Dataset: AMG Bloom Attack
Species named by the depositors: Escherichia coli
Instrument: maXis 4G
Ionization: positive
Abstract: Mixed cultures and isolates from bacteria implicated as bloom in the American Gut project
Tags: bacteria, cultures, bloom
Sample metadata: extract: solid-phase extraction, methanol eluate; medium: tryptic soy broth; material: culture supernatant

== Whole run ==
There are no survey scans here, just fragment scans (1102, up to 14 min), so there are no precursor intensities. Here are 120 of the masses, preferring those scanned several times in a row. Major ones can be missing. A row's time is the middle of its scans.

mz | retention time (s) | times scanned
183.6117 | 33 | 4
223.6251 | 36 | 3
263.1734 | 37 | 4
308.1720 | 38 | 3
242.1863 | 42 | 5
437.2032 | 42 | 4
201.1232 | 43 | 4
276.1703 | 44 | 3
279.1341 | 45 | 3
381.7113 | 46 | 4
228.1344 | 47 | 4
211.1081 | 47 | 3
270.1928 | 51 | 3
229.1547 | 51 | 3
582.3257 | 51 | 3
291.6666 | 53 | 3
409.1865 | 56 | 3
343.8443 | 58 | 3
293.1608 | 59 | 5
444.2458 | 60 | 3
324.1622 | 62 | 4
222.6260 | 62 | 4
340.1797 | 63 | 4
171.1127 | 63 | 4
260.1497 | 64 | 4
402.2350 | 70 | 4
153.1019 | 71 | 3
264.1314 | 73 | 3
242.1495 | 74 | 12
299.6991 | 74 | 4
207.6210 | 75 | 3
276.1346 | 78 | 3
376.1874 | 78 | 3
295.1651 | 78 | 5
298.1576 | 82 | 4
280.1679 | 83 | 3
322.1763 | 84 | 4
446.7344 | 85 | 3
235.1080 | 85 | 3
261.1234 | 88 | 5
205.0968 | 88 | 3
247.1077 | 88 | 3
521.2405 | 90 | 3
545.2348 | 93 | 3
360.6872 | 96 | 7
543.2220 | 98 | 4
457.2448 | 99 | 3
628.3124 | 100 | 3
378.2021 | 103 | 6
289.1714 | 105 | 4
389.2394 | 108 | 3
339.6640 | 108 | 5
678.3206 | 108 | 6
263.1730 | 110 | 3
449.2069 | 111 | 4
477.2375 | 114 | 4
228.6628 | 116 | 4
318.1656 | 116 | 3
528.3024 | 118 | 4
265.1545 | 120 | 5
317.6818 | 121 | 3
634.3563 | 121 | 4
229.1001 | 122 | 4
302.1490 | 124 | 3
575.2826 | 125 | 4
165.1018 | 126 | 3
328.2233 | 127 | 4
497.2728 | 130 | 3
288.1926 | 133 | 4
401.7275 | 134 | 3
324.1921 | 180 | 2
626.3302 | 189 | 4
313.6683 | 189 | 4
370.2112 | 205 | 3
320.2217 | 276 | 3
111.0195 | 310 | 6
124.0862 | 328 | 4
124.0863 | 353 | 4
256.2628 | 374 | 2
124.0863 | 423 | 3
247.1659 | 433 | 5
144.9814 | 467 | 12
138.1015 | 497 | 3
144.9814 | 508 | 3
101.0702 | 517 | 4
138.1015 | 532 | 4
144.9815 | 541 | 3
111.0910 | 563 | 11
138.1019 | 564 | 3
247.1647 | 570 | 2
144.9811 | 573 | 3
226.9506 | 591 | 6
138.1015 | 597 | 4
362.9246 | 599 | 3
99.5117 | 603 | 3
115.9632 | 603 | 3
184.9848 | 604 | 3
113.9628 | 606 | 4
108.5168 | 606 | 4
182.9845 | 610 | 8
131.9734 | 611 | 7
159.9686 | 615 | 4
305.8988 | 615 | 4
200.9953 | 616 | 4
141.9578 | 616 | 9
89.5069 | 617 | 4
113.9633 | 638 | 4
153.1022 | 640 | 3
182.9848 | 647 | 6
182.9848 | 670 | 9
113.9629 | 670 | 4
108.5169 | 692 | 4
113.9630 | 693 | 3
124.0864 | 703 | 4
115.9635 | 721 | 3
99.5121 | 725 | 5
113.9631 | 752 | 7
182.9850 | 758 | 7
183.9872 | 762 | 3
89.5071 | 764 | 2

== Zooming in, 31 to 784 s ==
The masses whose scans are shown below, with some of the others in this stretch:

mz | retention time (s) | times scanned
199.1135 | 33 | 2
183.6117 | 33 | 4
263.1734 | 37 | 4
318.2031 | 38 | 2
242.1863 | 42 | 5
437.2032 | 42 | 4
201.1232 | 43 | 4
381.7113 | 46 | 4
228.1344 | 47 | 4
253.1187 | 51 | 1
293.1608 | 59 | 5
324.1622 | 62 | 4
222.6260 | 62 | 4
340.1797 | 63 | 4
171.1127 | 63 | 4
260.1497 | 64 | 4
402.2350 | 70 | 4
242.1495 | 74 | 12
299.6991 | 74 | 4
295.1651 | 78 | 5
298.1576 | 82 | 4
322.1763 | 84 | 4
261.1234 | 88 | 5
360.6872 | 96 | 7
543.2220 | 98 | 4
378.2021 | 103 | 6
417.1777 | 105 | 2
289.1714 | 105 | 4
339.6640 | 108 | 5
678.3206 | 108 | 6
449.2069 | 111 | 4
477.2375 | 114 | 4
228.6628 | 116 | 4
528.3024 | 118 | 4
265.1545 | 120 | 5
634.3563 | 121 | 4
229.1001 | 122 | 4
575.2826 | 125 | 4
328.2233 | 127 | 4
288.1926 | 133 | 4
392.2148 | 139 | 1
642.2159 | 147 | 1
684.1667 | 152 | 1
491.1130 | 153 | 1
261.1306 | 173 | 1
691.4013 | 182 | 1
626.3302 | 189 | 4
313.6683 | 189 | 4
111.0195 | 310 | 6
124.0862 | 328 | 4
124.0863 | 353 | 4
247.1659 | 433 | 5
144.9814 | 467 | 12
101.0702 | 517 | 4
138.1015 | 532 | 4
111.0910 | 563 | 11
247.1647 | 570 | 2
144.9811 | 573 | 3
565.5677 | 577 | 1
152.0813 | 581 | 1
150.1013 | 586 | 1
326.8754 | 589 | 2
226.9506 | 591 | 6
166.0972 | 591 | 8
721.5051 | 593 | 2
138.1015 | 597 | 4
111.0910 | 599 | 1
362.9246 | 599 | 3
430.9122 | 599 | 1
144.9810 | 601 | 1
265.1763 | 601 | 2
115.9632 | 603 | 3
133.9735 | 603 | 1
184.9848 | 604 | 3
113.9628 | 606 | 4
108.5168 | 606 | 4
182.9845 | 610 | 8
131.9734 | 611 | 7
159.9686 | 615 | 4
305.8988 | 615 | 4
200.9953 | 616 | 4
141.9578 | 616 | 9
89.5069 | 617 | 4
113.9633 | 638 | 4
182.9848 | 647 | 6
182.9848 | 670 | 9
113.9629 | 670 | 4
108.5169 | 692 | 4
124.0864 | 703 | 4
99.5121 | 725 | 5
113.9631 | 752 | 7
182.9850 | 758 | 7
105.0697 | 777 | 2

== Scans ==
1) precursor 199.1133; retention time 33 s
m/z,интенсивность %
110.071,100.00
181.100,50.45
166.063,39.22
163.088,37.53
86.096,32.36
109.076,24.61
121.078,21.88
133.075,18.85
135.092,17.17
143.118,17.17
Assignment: No annotation.

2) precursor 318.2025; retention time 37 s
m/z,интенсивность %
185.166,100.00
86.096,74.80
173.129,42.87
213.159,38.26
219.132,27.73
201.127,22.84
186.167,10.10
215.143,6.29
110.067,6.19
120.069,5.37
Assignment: Likely formula C14H27N3O5 ([M+H]+, ion C14H28N3O5+). Estimated probability 0.98. Class: Polypeptides.
Peak assignments: 86.096 C5H12N+; 173.129 C8H17N2O2+; 185.166 C10H21N2O+; 213.159 C11H21N2O2+; 219.132 C9H19N2O4+ loss of C5H9NO
Possible structures for C14H27N3O5 [M+H]+ (probability): Val-Leu-Ser, CC(C)CC(NC(=O)C(N)C(C)C)C(=O)NC(CO)C(=O)O, p=6%; Val-Ile-Ser, CCC(C)C(NC(=O)C(N)C(C)C)C(=O)NC(CO)C(=O)O, p=4%; Leu-Val-Ser, CC(C)CC(N)C(=O)NC(C(=O)NC(CO)C(=O)O)C(C)C, p=4%; something else, p=86%

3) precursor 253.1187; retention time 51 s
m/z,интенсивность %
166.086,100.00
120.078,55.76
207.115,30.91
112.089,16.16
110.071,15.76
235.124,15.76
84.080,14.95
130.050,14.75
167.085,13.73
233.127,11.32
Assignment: Likely formula C12H16N2O4 ([M+H]+, ion C12H17N2O4+). Estimated probability 0.83. Class: Carboxylic acids and derivatives.
Peak assignments: 84.080 C5H10N+; 130.050 C5H8NO3+; 166.086 C9H12NO2+ loss of C3H5NO2
Possible structures for C12H16N2O4 [M+H]+ (probability): Ser-phe, NC(CO)C(=O)NC(Cc1ccccc1)C(=O)O, p=20%; something else, p=80%

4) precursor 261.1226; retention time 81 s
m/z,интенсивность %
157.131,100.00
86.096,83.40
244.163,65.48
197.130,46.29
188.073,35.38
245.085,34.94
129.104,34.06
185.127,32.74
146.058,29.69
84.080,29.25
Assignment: The ion is C14H17N2O3+. This scan alone may not settle the call. Much of the strong signal is not assigned to this ion.

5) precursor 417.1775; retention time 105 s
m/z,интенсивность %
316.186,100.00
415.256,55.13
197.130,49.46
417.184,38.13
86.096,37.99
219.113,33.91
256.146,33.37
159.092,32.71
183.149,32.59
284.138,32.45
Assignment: [M+H]+ of C20H24N4O6; probably O=C(O)CC(NC(=O)C(Cc1c[nH]c2ccccc12)NC(=O)C1CCCN1)C(=O)O or a near isomer. Estimated probability 0.75.
Peak assignments: 86.096 C5H12N+; 159.092 C10H11N2+; 183.149 C10H19N2O+; 197.130 C15H17+; 219.113 C12H15N2O2+; 256.146 C15H18N3O+; 284.138 C16H18N3O2+

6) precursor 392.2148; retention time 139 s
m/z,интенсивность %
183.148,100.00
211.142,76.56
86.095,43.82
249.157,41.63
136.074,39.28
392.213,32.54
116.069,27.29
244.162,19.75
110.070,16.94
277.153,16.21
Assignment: [M+H]+ of C20H29N3O5; a weak lead is Pro-Leu-Tyr, CC(C)CC(NC(=O)C1CCCN1)C(=O)NC(Cc1ccc(O)cc1)C(=O)O or something close to it. Estimated probability 0.51.
Peak assignments: 86.095 C5H12N+; 110.070 C5H8N3+; 116.069 C5H10NO2+; 136.074 C8H10NO+; 183.148 C10H19N2O+; 211.142 C11H19N2O2+; 244.162 C11H22N3O3+; 249.157 C14H21N2O2+; 277.153 C15H21N2O3+; 392.213 precursor
Possible structures for C20H29N3O5 [M+H]+ (probability): Pro-Leu-Tyr, CC(C)CC(NC(=O)C1CCCN1)C(=O)NC(Cc1ccc(O)cc1)C(=O)O, p=13%; Pro-Ile-Tyr, CCC(C)C(NC(=O)C1CCCN1)C(=O)NC(Cc1ccc(O)cc1)C(=O)O, p=7%; something else, p=80%

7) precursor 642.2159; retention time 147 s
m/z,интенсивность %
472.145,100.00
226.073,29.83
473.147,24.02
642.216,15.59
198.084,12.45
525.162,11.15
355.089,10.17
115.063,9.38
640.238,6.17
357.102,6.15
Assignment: Candidate ion formulas, none certain: C30H37NNaO13+, score 0.16.

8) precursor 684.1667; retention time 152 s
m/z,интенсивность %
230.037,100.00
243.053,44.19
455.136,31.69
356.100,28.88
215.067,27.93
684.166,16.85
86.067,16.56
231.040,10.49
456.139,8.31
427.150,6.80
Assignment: Candidate ion formulas, none certain: C22H38NO21S+, score 0.27.

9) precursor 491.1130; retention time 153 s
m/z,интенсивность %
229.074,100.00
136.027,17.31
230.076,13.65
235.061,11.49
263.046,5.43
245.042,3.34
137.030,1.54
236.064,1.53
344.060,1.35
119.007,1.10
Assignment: Candidate ion formulas, none certain: C22H23N2O9S+, score 0.09.

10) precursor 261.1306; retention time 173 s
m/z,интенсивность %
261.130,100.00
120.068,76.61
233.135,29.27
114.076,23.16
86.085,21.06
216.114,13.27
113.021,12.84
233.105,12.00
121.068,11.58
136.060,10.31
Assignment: Precursor loses CO to 233.135.

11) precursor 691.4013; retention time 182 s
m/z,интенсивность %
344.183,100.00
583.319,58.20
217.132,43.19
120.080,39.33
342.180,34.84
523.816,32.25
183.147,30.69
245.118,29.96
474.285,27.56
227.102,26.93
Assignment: Unassigned.

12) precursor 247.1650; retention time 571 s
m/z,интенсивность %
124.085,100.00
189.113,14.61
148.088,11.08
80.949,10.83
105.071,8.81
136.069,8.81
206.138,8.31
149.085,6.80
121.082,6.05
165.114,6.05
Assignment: Ion formula probably C12H19N6+. This scan alone may not settle the call. Estimated probability 0.90.
Peak assignments: 105.071 C8H9+; 124.085 C6H10N3+; 165.114 C8H13N4+ loss of C4H6N2; 189.113 C10H13N4+ loss of C2H6N2; 206.138 C10H16N5+ loss of C2H3N

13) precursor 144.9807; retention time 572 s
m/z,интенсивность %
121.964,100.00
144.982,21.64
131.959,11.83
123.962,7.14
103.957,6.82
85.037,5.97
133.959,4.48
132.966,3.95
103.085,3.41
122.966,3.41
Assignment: Reads as inorganic or metal-containing ion. Estimated probability 0.80.

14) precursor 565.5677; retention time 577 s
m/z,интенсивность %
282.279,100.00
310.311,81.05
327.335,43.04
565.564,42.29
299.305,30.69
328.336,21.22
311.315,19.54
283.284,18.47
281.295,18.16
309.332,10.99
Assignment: [M+H]+ of C36H72N2O2; a weak lead is N-[2-(hexadecanoylamino)ethyl]octadecanamide, CCCCCCCCCCCCCCCCCC(=O)NCCNC(=O)CCCCCCCCCCCCCCC or something close to it. Estimated probability 0.70.
Peak assignments: 281.295 C18H37N2+; 282.279 C18H36NO+; 299.305 C18H39N2O+; 310.311 C20H40NO+; 327.335 C20H43N2O+; 565.564 precursor

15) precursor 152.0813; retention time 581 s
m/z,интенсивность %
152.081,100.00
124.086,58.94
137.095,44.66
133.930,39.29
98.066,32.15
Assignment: Ion formula probably C7H10N3O+.

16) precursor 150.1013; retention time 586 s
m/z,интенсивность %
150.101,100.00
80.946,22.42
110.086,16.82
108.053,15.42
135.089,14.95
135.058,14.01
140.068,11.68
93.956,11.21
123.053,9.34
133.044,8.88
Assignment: Ion formula probably C8H12N3+. This scan alone may not settle the call.

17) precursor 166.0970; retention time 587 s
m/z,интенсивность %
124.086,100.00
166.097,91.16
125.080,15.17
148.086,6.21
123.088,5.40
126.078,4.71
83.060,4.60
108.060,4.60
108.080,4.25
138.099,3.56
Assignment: Likely formula C8H11N3O ([M+H]+, ion C8H12N3O+). Estimated probability 0.82.
Peak assignments: 83.060 C4H7N2+ loss of C4H5NO; 108.080 C7H10N+ loss of CH2N2O; 124.086 C6H10N3+ loss of C2H2O; 148.086 C8H10N3+ loss of H2O; 166.097 precursor
Possible structures for C8H11N3O [M+H]+ (probability): CC(=O)Nc1ccc(C)c(N)n1 (in silico), p=8%; CC(=O)Nc1cc(C)cc(N)n1 (in silico), p=4%; CC(=O)Nc1nc(N)ccc1C (in silico), p=3%; something else, p=85%

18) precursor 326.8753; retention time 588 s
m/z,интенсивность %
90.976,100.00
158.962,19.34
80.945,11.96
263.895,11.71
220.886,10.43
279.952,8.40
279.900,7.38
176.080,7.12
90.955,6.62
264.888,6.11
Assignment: Reads as inorganic or metal-containing ion. This scan alone may not settle the call. Estimated probability 0.76.

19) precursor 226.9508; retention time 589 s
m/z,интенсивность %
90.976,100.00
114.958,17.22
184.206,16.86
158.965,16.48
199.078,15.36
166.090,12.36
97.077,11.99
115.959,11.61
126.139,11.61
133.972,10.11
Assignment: Reads as salt cluster ion. This scan alone may not settle the call. Estimated probability 0.95.

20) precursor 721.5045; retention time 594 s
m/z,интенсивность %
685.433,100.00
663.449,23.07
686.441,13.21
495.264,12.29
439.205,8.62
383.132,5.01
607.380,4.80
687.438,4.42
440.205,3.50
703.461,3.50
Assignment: Ion formula probably C44H70N2O4P+. Another ion of the same compound would help confirm this. Much of the strong signal is not assigned to this ion.

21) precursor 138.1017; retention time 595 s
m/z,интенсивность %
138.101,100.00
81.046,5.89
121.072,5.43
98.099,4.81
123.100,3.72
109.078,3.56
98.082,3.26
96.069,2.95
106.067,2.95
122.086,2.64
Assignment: The ion is C7H12N3+. This scan alone may not settle the call.

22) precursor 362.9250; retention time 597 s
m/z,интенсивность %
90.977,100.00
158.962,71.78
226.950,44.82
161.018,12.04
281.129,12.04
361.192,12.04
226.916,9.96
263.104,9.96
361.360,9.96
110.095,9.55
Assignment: Reads as salt cluster ion. Estimated probability 0.80.

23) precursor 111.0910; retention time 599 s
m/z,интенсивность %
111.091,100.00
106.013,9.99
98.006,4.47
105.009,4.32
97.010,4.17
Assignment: Ion formula probably C6H11N2+.

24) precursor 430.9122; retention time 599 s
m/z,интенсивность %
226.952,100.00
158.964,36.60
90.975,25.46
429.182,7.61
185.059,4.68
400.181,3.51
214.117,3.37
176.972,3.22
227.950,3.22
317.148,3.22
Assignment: Reads as salt cluster ion. Estimated probability 0.80.

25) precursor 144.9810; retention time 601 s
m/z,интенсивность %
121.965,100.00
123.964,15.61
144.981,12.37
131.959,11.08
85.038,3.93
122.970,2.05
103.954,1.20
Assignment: Reads as inorganic or metal-containing ion. Estimated probability 0.80.

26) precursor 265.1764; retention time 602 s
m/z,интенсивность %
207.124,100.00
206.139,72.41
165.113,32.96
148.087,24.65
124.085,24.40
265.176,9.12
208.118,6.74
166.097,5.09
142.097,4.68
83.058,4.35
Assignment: Candidate ion formulas, none certain: C11H25N2O5+, score 0.25.

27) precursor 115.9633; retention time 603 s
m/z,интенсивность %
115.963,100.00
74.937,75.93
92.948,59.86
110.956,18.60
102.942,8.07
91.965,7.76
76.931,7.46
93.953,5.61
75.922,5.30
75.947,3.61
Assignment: Reads as inorganic or metal-containing ion. Estimated probability 0.80.

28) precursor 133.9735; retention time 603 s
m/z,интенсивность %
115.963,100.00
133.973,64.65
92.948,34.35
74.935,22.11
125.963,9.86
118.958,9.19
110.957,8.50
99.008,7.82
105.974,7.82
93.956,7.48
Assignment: Reads as inorganic or metal-containing ion. Estimated probability 0.80.

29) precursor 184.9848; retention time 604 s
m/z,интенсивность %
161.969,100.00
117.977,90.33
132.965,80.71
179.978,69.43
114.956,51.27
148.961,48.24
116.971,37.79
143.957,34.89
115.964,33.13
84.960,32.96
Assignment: Reads as inorganic or metal-containing ion. This scan alone may not settle the call. Estimated probability 0.78.

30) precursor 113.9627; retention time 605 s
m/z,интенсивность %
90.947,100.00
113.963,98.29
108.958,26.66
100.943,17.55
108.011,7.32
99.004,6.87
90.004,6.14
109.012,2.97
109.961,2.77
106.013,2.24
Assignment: Reads as iron adduct ion (FeC2H4NO+). This scan alone may not settle the call. Estimated probability 0.89.

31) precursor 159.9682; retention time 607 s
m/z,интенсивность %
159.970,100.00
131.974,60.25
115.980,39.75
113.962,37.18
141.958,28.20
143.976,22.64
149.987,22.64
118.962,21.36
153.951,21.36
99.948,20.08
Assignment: Reads as inorganic or metal-containing ion. This scan alone may not settle the call. Estimated probability 0.78.

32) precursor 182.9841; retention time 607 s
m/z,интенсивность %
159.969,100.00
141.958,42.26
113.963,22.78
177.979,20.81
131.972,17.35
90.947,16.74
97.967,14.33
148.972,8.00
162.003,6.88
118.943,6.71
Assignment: Reads as inorganic or metal-containing ion. Estimated probability 0.80.

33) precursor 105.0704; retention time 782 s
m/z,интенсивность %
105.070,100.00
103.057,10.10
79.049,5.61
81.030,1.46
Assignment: The ion is C8H9+. This scan alone may not settle the call.

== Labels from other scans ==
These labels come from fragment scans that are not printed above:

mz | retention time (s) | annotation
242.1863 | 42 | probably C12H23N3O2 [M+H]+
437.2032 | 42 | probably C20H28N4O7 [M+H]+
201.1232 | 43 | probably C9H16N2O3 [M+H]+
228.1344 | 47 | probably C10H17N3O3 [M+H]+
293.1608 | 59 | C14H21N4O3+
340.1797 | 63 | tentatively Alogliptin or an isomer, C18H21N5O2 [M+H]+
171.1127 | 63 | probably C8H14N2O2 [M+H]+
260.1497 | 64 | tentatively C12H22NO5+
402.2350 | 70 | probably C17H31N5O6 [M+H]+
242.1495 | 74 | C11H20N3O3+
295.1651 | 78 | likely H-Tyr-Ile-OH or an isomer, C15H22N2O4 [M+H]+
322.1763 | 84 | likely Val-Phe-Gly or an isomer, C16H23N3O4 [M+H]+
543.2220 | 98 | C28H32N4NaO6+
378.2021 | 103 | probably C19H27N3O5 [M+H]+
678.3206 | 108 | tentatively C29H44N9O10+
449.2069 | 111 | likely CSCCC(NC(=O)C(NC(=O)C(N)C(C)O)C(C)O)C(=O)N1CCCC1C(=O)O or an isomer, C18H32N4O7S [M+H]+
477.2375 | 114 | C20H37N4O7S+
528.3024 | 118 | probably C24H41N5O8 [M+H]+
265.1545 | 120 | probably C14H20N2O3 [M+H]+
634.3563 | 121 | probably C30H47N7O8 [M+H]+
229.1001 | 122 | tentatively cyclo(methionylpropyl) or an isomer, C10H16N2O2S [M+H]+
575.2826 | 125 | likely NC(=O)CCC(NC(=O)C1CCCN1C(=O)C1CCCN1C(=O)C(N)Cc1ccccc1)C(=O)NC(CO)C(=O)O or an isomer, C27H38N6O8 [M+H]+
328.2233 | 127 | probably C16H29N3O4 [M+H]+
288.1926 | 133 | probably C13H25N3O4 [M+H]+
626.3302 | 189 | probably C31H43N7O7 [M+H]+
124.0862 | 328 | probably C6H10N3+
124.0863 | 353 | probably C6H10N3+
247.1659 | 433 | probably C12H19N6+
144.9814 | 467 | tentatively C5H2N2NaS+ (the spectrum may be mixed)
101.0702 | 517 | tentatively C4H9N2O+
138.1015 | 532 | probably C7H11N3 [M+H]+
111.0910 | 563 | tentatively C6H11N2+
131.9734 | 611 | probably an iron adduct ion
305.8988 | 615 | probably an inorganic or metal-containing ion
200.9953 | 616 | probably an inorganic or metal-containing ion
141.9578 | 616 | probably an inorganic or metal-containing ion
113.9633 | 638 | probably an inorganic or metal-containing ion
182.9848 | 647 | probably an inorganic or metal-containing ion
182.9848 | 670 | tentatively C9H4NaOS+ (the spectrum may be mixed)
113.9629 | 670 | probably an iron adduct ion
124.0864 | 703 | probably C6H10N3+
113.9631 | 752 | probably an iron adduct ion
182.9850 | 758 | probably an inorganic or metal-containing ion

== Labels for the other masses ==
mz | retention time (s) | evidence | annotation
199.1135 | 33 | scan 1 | unknown
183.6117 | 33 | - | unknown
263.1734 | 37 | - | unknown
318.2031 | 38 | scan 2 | probably C14H27N3O5 [M+H]+
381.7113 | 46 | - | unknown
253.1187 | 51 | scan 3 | probably C12H16N2O4 [M+H]+
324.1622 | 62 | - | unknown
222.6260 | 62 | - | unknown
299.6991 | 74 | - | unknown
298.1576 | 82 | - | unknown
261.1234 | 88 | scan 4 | probably C14H17N2O3+ (the spectrum may be mixed)
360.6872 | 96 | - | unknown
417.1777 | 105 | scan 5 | likely O=C(O)CC(NC(=O)C(Cc1c[nH]c2ccccc12)NC(=O)C1CCCN1)C(=O)O or an isomer, C20H24N4O6 [M+H]+
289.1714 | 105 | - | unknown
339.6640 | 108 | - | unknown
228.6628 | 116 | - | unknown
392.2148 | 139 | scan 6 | tentatively Pro-Leu-Tyr or an isomer, C20H29N3O5 [M+H]+
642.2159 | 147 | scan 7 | unknown
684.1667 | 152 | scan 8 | unknown
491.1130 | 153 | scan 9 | unknown
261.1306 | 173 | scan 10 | unknown
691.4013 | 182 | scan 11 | unknown
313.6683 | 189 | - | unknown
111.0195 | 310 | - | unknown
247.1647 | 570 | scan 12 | tentatively C12H19N6+
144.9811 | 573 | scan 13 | probably an inorganic or metal-containing ion
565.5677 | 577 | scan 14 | tentatively N-[2-(hexadecanoylamino)ethyl]octadecanamide or an isomer, C36H72N2O2 [M+H]+, usually a lab contaminant
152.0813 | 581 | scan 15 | tentatively C7H10N3O+
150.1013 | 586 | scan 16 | tentatively C8H12N3+
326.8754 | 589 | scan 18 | probably an inorganic or metal-containing ion
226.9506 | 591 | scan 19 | probably a salt cluster ion
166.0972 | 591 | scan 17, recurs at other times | probably C8H11N3O [M+H]+ (perhaps background, or a peak's tail)
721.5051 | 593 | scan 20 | tentatively C44H70N2O4P+ (the spectrum may be mixed)
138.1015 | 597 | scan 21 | probably C7H12N3+
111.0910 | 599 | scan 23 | tentatively C6H11N2+
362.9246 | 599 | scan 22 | probably a salt cluster ion
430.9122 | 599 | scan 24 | probably a salt cluster ion
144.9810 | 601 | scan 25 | probably an inorganic or metal-containing ion
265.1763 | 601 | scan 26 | unknown
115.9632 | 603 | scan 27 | probably an inorganic or metal-containing ion
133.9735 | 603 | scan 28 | probably an inorganic or metal-containing ion
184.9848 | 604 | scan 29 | probably an inorganic or metal-containing ion
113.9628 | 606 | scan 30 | probably an iron adduct ion
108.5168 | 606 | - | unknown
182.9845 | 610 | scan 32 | probably an inorganic or metal-containing ion
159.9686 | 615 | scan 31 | probably an inorganic or metal-containing ion
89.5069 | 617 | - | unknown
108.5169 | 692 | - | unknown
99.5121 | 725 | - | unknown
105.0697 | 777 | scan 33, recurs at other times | probably C8H9+ (perhaps background, or a peak's tail)